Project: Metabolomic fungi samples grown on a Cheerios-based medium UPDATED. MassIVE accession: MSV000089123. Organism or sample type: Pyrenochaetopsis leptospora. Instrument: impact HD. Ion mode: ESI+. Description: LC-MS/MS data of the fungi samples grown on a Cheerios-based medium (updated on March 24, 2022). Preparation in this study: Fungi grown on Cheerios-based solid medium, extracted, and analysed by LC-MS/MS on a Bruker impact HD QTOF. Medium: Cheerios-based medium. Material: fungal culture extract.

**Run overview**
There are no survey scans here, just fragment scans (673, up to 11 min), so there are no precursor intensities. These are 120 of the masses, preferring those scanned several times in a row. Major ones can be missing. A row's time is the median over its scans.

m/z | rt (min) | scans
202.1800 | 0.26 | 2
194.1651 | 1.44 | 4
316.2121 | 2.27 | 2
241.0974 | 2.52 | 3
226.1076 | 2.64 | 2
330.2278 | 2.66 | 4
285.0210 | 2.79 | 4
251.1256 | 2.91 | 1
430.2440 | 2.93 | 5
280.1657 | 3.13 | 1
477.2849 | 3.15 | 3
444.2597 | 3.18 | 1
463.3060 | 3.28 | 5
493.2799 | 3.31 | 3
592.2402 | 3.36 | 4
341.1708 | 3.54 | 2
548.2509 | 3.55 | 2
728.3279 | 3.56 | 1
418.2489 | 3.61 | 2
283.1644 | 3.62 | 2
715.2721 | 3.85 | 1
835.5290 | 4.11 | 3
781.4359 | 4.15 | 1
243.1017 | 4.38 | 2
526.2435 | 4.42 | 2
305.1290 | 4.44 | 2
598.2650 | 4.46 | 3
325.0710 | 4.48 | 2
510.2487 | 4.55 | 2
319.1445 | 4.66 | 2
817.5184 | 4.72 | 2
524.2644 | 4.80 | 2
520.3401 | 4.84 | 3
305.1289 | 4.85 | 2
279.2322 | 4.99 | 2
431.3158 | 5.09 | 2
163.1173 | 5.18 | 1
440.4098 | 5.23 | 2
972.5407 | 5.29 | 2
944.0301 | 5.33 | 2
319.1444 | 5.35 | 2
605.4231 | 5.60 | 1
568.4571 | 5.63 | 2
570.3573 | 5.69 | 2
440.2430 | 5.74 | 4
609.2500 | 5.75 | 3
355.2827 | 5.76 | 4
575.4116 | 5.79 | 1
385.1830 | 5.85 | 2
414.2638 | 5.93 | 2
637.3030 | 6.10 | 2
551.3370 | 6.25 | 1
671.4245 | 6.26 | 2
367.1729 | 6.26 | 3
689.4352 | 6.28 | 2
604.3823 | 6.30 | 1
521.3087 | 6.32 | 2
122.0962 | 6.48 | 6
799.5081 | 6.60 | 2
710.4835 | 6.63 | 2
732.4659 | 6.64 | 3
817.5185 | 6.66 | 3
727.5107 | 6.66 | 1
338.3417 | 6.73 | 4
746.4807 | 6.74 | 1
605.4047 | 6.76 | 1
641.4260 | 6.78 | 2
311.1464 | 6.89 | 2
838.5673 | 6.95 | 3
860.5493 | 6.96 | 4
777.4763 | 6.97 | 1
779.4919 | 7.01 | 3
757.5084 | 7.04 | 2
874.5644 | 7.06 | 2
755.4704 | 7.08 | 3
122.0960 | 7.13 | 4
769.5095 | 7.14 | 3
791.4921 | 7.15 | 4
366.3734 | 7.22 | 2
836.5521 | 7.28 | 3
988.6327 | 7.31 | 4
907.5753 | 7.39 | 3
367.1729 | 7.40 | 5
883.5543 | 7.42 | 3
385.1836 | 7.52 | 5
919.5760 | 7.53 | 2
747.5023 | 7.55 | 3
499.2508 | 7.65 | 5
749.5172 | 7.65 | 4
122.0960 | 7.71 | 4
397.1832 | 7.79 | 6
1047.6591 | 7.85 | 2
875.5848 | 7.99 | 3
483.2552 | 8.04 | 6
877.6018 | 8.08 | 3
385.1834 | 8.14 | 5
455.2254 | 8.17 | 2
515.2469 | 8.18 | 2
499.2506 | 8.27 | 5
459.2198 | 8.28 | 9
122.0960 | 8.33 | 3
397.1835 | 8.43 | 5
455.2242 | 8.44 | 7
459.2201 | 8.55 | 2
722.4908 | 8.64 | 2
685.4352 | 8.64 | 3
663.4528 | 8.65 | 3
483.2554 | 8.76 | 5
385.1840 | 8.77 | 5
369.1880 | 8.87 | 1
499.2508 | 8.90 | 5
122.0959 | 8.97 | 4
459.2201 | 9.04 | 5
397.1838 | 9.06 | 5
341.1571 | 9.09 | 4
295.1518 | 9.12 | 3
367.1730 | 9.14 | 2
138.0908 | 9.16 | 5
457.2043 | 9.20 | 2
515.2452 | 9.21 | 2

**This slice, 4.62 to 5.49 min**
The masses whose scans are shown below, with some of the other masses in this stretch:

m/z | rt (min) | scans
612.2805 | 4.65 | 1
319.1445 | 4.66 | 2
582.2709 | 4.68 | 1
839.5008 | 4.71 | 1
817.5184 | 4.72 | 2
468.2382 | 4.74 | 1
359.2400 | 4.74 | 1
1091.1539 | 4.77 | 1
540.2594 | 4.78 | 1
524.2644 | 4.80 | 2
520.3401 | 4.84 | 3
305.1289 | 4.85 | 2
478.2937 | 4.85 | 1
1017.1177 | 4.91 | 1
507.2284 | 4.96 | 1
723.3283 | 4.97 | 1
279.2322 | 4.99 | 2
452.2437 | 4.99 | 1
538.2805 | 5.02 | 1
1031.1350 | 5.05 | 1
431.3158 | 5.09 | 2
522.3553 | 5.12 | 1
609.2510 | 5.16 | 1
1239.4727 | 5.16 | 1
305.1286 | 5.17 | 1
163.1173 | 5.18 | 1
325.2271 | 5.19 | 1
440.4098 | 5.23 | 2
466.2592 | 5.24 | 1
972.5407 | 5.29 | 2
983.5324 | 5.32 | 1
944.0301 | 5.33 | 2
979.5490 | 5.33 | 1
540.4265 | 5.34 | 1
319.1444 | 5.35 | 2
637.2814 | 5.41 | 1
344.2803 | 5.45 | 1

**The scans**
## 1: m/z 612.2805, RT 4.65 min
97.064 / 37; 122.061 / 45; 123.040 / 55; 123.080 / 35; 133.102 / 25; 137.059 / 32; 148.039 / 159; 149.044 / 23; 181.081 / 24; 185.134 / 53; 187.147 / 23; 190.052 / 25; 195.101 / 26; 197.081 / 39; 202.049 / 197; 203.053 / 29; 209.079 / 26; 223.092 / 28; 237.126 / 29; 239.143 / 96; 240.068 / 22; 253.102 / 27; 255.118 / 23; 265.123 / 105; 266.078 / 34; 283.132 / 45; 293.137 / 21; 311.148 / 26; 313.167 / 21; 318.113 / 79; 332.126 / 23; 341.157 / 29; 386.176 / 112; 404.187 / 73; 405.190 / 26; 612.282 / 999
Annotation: C33H42NO10+; most likely C33H41NO10 as [M+H]+. No structure assigned. Class: Steroids and steroid derivatives.
Peak formulas, by exact mass:
  133.102 C10H13+
  137.059 C8H9O2+
  148.039 C8H6NO2+
  195.101 C11H15O3+
  197.081 C10H13O4+
  202.049 C11H8NO3+
  237.126 C17H17O+
  239.143 C17H19O+
  265.123 C18H17O2+
  266.078 C13H14O6+•
  283.132 C18H19O3+
  293.137 C16H21O5+
  311.148 C16H23O6+
  313.167 C19H23NO3+•
  318.113 C20H16NO3+
  332.126 C18H20O6+•
  386.176 C25H24NO3+
  612.282 C33H42NO10+ precursor
Structure candidates for C33H41NO10 [M+H]+, most likely first:
  15% CC(=O)OCC1(C)C(OC(=O)C(C)C)CCC2(C)C1CC(OC(C)=O)C1(C)Oc3cc(-c4cccnc4)oc(=O)c3C(O)C21
  12% Pyripyropene K, CCC(=O)OCC1(C)C(OC(=O)CC)CCC2(C)C1CC(OC(C)=O)C1(C)Oc3cc(-c4cccnc4)oc(=O)c3C(O)C21
  11% CC(=O)OCC1(C)C(OC(C)=O)CCC2(C)C1CC(OC(=O)C(C)C)C1(C)Oc3cc(-c4cccnc4)oc(=O)c3C(O)C21
  9% CC(=O)OC1CCC2(C)C(CC(OC(C)=O)C3(C)Oc4cc(-c5cccnc5)oc(=O)c4C(O)C23)C1(C)COC(=O)C(C)C
  6% Pyripyropene L, CCC(=O)OCC1(C)C(OC(C)=O)CCC2(C)C1CC(OC(=O)CC)C1(C)Oc3cc(-c4cccnc4)oc(=O)c3C(O)C21
  47% not listed

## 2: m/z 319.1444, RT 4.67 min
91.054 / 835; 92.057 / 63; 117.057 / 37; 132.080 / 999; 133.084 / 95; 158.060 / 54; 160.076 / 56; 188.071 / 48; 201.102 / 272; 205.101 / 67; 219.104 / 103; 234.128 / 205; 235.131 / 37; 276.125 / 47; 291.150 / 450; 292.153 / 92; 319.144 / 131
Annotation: C20H19N2O2+; most likely C20H18N2O2 as [M+H]+. No structure assigned. Class: Diazines.
Peak formulas, by exact mass:
  91.054 C7H7+
  132.080 C9H10N+ loss of C11H9NO2
  158.060 C10H8NO+ loss of C10H11NO
  160.076 C10H10NO+ loss of C10H9NO
  188.071 C11H10NO2+ loss of C9H9N
  201.102 C12H13N2O+ loss of C8H6O
  205.101 C16H13+ loss of C4H6N2O2
  219.104 C16H13N+•
  234.128 C17H16N+ loss of C3H3NO2
  291.150 C19H19N2O+ loss of CO
  319.144 C20H19N2O2+ precursor
Structure candidates for C20H18N2O2 [M+H]+, most likely first:
  48% 3,6-dibenzylidene-1,4-dimethylpiperazine-2,5-dione, Cn1c(=O)c(=Cc2ccccc2)n(C)c(=O)c1=Cc1ccccc1
  52% not listed

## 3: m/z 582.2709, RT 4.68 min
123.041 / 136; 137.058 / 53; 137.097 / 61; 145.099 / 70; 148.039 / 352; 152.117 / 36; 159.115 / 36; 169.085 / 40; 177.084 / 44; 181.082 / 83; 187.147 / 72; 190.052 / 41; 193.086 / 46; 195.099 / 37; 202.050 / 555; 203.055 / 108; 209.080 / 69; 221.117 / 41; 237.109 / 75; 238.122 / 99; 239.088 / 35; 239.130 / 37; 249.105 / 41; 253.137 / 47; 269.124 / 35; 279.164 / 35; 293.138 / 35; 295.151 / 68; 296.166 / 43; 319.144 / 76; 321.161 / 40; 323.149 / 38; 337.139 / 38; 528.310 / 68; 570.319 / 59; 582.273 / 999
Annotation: C32H40NO9+; most likely C32H39NO9 as [M+H]+. No structure assigned. Class: Steroids and steroid derivatives.
Peak formulas, by exact mass:
  148.039 C8H6NO2+
  169.085 C9H13O3+
  193.086 C11H13O3+
  202.050 C11H8NO3+
  209.080 C11H13O4+
  221.117 C13H17O3+
  238.122 C16H16NO+
  269.124 C10H21O8+
  293.138 C16H21O5+
  323.149 C17H23O6+
  582.273 C32H40NO9+ precursor
Structure candidates for C32H39NO9 [M+H]+, most likely first:
  33% Pyripyropene M, CCC(=O)OC1CC2C(C)(COC(C)=O)C(OC(C)=O)CCC2(C)C2Cc3c(cc(-c4cccnc4)oc3=O)OC12C
  4% CCC(=O)OCC1(COC(C)=O)C(OC(C)=O)CCC2(C)C3Cc4c(cc(-c5cccnc5)oc4=O)OC3(C)CCC21 (in silico)
  63% not listed

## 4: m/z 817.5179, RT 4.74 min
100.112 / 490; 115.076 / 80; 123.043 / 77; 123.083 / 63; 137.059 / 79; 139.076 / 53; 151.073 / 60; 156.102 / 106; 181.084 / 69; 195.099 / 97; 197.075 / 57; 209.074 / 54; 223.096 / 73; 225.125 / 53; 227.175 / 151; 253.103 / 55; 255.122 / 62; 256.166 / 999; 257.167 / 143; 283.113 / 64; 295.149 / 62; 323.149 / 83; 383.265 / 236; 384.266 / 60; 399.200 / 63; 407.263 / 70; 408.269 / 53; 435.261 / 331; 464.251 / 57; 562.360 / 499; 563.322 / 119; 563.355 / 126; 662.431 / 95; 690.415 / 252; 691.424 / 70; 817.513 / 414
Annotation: Best ion formula, uncertain: C41H69N8O9+.
Peak formulas, by exact mass:
  100.112 C6H14N+
  137.059 C8H9O2+
  139.076 C8H11O2+
  156.102 C8H14NO2+
  195.099 C7H11N6O+
  223.096 C12H15O4+
  227.175 C12H23N2O2+
  255.122 C13H19O5+
  256.166 C12H22N3O3+
  283.113 C9H19N2O8+
  407.263 C20H39O8+
  562.360 C29H48N5O6+
  563.322 C31H47O9+
  690.415 C34H56N7O8+ loss of C7H13NO
  691.424 C36H59N4O9+ loss of C5H10N4
  817.513 C41H69N8O9+ precursor

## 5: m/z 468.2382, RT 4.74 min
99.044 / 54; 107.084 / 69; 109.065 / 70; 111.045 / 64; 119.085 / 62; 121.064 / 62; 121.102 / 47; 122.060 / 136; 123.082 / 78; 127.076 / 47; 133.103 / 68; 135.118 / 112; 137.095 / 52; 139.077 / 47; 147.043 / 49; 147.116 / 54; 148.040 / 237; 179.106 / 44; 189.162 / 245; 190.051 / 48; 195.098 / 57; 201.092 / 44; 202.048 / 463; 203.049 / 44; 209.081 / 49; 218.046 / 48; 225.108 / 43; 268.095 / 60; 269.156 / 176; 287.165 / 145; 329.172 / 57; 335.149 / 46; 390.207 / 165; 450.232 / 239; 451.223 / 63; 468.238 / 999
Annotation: C27H34NO6+; most likely C27H33NO6 as [M+H]+. No structure assigned.

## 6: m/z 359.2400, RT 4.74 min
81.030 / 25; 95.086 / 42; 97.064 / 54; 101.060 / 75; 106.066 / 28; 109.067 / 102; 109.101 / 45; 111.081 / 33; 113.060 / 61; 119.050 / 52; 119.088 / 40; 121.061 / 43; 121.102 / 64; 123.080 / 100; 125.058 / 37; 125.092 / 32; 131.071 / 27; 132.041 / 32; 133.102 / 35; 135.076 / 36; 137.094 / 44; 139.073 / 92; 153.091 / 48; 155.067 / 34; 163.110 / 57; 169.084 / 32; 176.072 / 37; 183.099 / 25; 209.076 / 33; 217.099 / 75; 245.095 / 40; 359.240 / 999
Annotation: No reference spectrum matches. Formula: undetermined. By mass alone: 113.060 C6H9O2+, 109.101 C8H13+, 101.060 C5H9O2+, 95.086 C7H11+.

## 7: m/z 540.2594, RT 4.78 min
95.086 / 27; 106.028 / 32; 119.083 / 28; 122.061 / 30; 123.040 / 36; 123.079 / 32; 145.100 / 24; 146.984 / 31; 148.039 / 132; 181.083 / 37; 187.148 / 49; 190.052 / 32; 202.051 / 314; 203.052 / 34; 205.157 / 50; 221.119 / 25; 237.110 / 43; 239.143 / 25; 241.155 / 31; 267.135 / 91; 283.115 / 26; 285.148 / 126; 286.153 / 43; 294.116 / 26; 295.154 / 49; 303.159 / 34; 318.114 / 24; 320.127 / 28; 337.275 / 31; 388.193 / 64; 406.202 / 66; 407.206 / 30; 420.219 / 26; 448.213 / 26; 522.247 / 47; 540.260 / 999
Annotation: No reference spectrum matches. Formula: undetermined. Neutral losses: H2O to 522.247. By mass alone: 95.086 C7H11+.

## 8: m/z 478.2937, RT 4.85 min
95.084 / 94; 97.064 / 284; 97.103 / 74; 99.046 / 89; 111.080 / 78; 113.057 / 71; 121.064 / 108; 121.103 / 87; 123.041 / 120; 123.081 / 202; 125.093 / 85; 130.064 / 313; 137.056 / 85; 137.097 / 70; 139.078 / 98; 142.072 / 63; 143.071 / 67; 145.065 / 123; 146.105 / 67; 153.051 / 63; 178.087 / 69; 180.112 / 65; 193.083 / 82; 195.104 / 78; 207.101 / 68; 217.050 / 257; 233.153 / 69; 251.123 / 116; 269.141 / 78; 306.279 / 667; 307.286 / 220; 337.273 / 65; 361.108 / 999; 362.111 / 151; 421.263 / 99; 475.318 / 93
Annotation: C23H45NO7P+; most likely C23H44NO7P as [M+H]+. No structure assigned. Class: Glycerophospholipids.
Peak formulas, by exact mass:
  97.064 C6H9O+
  111.080 C7H11O+
  121.064 C8H9O+
  130.064 C9H8N+
  137.097 C9H13O+
  143.071 C7H11O3+
  145.065 C10H9O+
  207.101 C12H15O3+
  217.050 C12H9O4+
  233.153 C15H21O2+
  306.279 C20H36NO+ loss of C3H9O6P
  337.273 C21H37O3+ loss of C2H8NO4P
Structure candidates for C23H44NO7P [M+H]+, most likely first:
  39% GP-NAE 18:2, CCCCCC=CCC=CCCCCCCCC(=O)NCCOP(=O)(O)OCC(O)CO
  7% CCCCCC=CCC=CCCCCCCCC(=O)C(CN)OP(=O)(O)OCC(O)CO
  54% not listed

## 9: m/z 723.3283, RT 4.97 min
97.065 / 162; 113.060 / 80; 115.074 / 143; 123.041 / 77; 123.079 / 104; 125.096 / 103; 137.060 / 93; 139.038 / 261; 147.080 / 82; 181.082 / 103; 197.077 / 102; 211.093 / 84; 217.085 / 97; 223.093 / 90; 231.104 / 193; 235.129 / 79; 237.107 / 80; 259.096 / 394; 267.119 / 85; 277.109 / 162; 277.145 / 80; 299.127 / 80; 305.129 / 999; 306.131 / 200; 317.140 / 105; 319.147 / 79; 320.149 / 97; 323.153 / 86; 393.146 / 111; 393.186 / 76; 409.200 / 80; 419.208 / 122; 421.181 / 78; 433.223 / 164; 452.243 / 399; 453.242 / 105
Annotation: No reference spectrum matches. Candidate ion formulas, none certain: C42H47N2O9+ 0.09. By mass alone: 125.096 C8H13O+, 113.060 C6H9O2+, 97.065 C6H9O+.

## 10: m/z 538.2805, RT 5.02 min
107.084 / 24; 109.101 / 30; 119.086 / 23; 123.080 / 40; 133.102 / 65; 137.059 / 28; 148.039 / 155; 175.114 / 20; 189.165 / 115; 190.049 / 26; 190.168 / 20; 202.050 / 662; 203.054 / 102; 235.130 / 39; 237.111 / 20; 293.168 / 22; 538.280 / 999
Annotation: C31H40NO7+; most likely C31H39NO7 as [M+H]+. No structure assigned. Class: Steroids and steroid derivatives.
Peak formulas, by exact mass:
  109.101 C8H13+
  133.102 C10H13+
  137.059 C8H9O2+
  148.039 C8H6NO2+
  202.050 C11H8NO3+
  538.280 C31H40NO7+ precursor

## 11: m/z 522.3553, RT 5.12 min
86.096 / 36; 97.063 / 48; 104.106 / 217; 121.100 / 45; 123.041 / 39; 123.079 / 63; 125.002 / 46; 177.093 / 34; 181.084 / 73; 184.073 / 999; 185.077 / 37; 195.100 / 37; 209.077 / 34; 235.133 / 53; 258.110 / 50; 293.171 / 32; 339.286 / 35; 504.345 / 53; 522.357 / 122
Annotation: Lipid: LPC 18:1 (C26H52NO7P, [M+H]+).
Peak formulas, by exact mass:
  104.106 C5H14NO+
  184.073 C5H15NO4P+
  235.133 C14H19O3+
  258.110 C8H21NO6P+
  504.345 C26H51NO6P+ loss of H2O
  522.357 C26H53NO7P+ precursor

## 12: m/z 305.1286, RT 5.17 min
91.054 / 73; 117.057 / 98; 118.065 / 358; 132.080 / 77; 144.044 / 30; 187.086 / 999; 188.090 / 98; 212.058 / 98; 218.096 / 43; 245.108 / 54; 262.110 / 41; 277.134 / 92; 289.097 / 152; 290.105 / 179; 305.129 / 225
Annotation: C19H17N2O2+; most likely C19H16N2O2 as [M+H]+. No structure assigned. Class: Diazines.
Peak formulas, by exact mass:
  91.054 C7H7+
  118.065 C8H8N+ loss of C11H9NO2
  132.080 C9H10N+ loss of C10H7NO2
  187.086 C11H11N2O+ loss of C8H6O
  218.096 C16H12N+ loss of C3H5NO2
  245.108 C17H13N2+ loss of C2H4O2
  277.134 C18H17N2O+ loss of CO
  289.097 C18H13N2O2+ loss of CH4
  290.105 C18H14N2O2+•
  305.129 C19H17N2O2+ precursor
Structure candidates for C19H16N2O2 [M+H]+, most likely first:
  48% 3,6-dibenzylidene-5-methoxypyrazin-2-one, COc1nc(=Cc2ccccc2)c(=O)[nH]c1=Cc1ccccc1
  4% 3,6-dibenzylidene-1-methylpiperazine-2,5-dione, Cn1c(=Cc2ccccc2)c(O)nc(=Cc2ccccc2)c1=O
  48% not listed

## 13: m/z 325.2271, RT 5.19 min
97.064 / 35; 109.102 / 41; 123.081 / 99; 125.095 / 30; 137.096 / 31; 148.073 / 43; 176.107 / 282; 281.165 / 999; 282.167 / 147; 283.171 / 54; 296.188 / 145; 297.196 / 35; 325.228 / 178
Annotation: The ion is C21H29N2O+. Class: Benzene and substituted derivatives.
Peak formulas, by exact mass:
  109.102 C8H13+
  176.107 C11H14NO+ loss of C10H15N
  281.165 C18H21N2O+ loss of C3H8
  296.188 C19H24N2O+•
  325.228 C21H29N2O+ precursor

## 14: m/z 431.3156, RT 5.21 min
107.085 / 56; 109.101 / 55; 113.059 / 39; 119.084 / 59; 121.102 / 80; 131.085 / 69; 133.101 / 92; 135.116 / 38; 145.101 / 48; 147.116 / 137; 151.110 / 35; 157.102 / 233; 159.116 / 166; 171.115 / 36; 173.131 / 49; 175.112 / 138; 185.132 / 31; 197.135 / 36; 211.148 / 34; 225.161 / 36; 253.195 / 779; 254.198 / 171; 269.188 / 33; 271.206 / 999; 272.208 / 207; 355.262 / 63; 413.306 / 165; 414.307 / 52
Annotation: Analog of diosgenin (CC1CCC2(OC1)OC1CC3C4CC=C5CC(O)CCC5(C)C4CCC3(C)C1C2C); mass difference +15.9949, +O. So [M+H]+ of C27H42O4. Reads as an extra oxygen (hydroxylated or oxidized form). The scaffold is a hypothesis.
Peak formulas, by exact mass:
  107.085 C8H11+
  109.101 C8H13+
  119.084 C9H11+
  121.102 C9H13+
  131.085 C10H11+
  133.101 C10H13+
  135.116 C10H15+
  145.101 C11H13+
  147.116 C11H15+
  157.102 C12H13+
  159.116 C12H15+
  173.131 C13H17+
  175.112 C12H15O+
  185.132 C14H17+
  211.148 C16H19+
  253.195 C19H25+ loss of C8H18O4
  271.206 C19H27O+ loss of C8H16O3

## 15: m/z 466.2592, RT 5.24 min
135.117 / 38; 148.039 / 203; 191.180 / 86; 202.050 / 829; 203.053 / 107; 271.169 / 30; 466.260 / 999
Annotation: C28H36NO5+; most likely C28H35NO5 as [M+H]+. No structure assigned. Class: Naphthopyrans.
Peak formulas, by exact mass:
  135.117 C10H15+
  148.039 C8H6NO2+
  191.180 C14H23+
  202.050 C11H8NO3+
  466.260 C28H36NO5+ precursor
Structure candidates for C28H35NO5 [M+H]+, most likely first:
  49% Pyripyropene F, CCC(=O)OC1CCC2(C)C3Cc4c(cc(-c5cccnc5)oc4=O)OC3(C)CCC2C1(C)C
  10% CCC1(C)C(OC(C)=O)CCC2(C)C3Cc4c(cc(-c5cccnc5)oc4=O)OC3(C)CCC12
  41% not listed

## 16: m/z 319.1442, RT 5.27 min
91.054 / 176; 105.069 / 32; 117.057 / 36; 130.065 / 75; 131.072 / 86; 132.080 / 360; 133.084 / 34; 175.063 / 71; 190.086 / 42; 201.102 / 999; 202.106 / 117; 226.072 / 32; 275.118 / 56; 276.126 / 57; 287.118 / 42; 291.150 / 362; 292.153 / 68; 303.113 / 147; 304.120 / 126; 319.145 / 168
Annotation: C20H19N2O2+; most likely C20H18N2O2 as [M+H]+. No structure assigned. Class: Diazines.
Peak formulas, by exact mass:
  91.054 C7H7+
  130.065 C9H8N+ loss of C11H11NO2
  132.080 C9H10N+ loss of C11H9NO2
  190.086 C11H12NO2+ loss of C9H7N
  201.102 C12H13N2O+ loss of C8H6O
  275.118 C18H15N2O+ loss of C2H4O
  287.118 C19H15N2O+ loss of CH4O
  291.150 C19H19N2O+ loss of CO
  303.113 C19H15N2O2+ loss of CH4
  304.120 C19H16N2O2+•
  319.145 C20H19N2O2+ precursor
Structure candidates for C20H18N2O2 [M+H]+, most likely first:
  12% 3,6-dibenzylidene-1,4-dimethylpiperazine-2,5-dione, Cn1c(=O)c(=Cc2ccccc2)n(C)c(=O)c1=Cc1ccccc1
  12% 3,6-dibenzylidene-5-methoxy-1-methylpyrazin-2-one, COc1nc(=Cc2ccccc2)c(=O)n(C)c1=Cc1ccccc1 (in silico)
  76% not listed

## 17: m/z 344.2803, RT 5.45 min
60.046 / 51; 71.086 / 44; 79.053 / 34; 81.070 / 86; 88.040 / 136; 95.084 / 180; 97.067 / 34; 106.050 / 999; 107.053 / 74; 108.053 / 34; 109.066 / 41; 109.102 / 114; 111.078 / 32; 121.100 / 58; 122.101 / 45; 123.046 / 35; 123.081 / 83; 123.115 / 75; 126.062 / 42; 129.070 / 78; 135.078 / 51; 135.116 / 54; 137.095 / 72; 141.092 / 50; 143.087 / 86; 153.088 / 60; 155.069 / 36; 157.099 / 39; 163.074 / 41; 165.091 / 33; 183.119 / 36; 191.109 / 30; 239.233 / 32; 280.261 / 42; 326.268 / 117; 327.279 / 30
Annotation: The ion is C19H38NO4+. Class: Carboxylic acids and derivatives.
Peak formulas, by exact mass:
  71.086 C5H11+
  81.070 C6H9+
  88.040 C3H6NO2+
  95.084 C7H11+
  106.050 C3H8NO3+
  109.102 C8H13+
  121.100 C9H13+
  129.070 C10H9+
  135.116 C10H15+
  137.095 C9H13O+
  163.074 C10H11O2+
  326.268 C19H36NO3+ loss of H2O

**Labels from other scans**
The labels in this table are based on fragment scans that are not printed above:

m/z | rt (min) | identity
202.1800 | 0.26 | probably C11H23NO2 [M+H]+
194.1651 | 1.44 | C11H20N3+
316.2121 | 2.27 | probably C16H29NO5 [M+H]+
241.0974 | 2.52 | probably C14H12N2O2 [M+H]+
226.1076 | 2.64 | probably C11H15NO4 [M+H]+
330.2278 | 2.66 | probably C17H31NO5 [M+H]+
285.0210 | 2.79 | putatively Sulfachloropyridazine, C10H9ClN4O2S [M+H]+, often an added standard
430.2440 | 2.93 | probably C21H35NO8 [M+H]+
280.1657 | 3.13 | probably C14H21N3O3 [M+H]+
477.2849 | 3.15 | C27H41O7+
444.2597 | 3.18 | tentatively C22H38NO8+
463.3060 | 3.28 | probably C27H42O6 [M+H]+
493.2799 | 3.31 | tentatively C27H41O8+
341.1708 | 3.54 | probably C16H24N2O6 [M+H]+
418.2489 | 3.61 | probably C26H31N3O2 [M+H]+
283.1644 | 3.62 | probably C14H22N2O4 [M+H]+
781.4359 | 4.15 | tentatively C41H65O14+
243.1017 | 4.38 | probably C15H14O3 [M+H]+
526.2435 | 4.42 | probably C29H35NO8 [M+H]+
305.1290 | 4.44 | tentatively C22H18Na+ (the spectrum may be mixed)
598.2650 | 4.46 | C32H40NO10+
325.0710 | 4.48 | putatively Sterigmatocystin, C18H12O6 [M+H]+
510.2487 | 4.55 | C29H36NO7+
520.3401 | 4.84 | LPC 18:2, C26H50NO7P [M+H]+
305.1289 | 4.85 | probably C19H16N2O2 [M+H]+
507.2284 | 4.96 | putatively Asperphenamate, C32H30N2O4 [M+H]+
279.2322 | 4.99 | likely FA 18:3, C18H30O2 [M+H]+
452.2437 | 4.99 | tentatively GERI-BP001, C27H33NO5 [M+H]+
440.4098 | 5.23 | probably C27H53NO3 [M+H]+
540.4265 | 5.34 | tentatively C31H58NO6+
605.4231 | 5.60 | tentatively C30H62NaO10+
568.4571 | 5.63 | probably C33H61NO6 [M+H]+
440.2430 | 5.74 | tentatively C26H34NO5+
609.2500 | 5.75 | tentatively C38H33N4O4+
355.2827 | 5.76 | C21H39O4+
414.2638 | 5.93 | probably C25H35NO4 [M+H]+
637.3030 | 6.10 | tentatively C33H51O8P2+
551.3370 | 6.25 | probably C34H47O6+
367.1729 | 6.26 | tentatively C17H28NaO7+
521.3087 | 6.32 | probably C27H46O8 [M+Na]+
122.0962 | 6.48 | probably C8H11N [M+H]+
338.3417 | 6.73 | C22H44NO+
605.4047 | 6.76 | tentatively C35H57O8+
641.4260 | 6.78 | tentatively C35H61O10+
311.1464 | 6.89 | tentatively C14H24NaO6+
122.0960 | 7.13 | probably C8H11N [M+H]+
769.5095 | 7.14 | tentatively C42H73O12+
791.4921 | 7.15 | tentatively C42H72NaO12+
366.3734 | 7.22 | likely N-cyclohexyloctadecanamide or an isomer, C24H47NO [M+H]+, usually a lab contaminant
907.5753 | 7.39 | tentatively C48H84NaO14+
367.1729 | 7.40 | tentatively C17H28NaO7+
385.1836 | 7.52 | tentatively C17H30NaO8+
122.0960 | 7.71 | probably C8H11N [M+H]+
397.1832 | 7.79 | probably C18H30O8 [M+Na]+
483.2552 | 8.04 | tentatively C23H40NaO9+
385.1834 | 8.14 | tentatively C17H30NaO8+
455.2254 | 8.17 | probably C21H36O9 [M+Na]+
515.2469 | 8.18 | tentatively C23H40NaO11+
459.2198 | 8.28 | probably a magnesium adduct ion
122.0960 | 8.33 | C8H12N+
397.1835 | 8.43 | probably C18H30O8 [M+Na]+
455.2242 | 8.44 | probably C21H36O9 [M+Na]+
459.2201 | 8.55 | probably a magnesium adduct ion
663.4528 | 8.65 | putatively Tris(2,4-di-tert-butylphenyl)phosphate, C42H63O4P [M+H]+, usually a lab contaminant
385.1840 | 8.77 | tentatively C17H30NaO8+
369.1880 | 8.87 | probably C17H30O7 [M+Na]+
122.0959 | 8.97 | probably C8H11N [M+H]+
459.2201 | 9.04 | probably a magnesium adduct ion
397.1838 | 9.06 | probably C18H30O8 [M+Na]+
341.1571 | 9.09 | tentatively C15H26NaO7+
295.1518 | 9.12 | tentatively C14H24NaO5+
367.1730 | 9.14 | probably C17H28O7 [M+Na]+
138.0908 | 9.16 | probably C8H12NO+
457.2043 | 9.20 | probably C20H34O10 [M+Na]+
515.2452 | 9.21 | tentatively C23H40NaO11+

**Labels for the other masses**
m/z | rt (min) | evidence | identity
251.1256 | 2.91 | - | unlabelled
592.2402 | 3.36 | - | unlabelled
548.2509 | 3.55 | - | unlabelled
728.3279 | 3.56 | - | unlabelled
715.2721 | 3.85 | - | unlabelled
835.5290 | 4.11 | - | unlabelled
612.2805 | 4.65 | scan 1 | probably C33H41NO10 [M+H]+
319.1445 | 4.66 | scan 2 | probably C20H18N2O2 [M+H]+
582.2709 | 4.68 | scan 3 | probably C32H39NO9 [M+H]+
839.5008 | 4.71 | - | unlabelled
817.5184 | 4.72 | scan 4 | tentatively C41H69N8O9+
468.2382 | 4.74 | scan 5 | probably C27H33NO6 [M+H]+
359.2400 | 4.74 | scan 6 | unlabelled
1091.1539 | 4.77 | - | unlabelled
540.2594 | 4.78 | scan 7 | unlabelled
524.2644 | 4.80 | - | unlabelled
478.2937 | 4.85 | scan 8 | probably C23H44NO7P [M+H]+
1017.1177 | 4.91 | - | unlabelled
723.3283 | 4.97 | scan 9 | unlabelled
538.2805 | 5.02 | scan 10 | probably C31H39NO7 [M+H]+
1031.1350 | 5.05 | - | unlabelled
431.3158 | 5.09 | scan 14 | probably C27H42O4 [M+H]+
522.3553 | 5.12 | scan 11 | LPC 18:1, C26H52NO7P [M+H]+
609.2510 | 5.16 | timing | probably [2M+H]+ of the molecule that gives 305.1286 (C19H16N2O2)
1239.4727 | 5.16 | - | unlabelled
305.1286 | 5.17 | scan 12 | probably C19H16N2O2 [M+H]+
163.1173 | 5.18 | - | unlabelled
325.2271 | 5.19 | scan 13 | C21H29N2O+
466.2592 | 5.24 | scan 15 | probably C28H35NO5 [M+H]+
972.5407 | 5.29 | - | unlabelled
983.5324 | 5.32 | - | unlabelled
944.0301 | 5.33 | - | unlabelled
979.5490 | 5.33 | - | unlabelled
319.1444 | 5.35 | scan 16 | probably C20H18N2O2 [M+H]+
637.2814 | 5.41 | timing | probably [2M+H]+ of the molecule that gives 319.1444 (C20H18N2O2)
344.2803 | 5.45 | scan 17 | C19H38NO4+
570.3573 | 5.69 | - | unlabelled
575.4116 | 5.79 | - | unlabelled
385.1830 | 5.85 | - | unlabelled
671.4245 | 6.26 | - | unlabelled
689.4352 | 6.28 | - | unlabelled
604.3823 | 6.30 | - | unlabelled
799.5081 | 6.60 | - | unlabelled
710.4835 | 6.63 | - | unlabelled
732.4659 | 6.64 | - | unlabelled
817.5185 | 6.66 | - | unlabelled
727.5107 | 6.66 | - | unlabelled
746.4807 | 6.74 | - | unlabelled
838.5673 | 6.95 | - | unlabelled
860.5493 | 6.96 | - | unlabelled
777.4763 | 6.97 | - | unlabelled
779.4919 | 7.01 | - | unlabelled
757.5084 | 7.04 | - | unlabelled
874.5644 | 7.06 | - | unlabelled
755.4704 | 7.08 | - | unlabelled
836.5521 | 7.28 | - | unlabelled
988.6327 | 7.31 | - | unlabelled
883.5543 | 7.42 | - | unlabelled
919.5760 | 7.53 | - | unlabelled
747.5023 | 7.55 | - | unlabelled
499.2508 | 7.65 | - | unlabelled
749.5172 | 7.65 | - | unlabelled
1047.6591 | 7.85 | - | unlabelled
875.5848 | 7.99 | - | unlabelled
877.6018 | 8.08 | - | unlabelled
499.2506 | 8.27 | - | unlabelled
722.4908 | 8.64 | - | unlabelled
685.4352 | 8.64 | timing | probably [M+Na]+ of the molecule that gives 663.4528 (putatively Tris(2,4-di-tert-butylphenyl)phosphate), usually a lab contaminant
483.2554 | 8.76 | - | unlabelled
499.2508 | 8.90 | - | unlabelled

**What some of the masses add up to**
- At 5.17 min, 2 masses probably come from one molecule, C19H16N2O2: 305.1286 [M+H]+ and 609.2510 [2M+H]+.
- At 5.35 min, 2 masses probably come from one molecule, C20H18N2O2: 319.1444 [M+H]+ and 637.2814 [2M+H]+.
- At 8.65 min, 2 masses probably come from one molecule, putatively Tris(2,4-di-tert-butylphenyl)phosphate (C42H63O4P), usually a lab contaminant: 663.4528 [M+H]+ and 685.4352 [M+Na]+.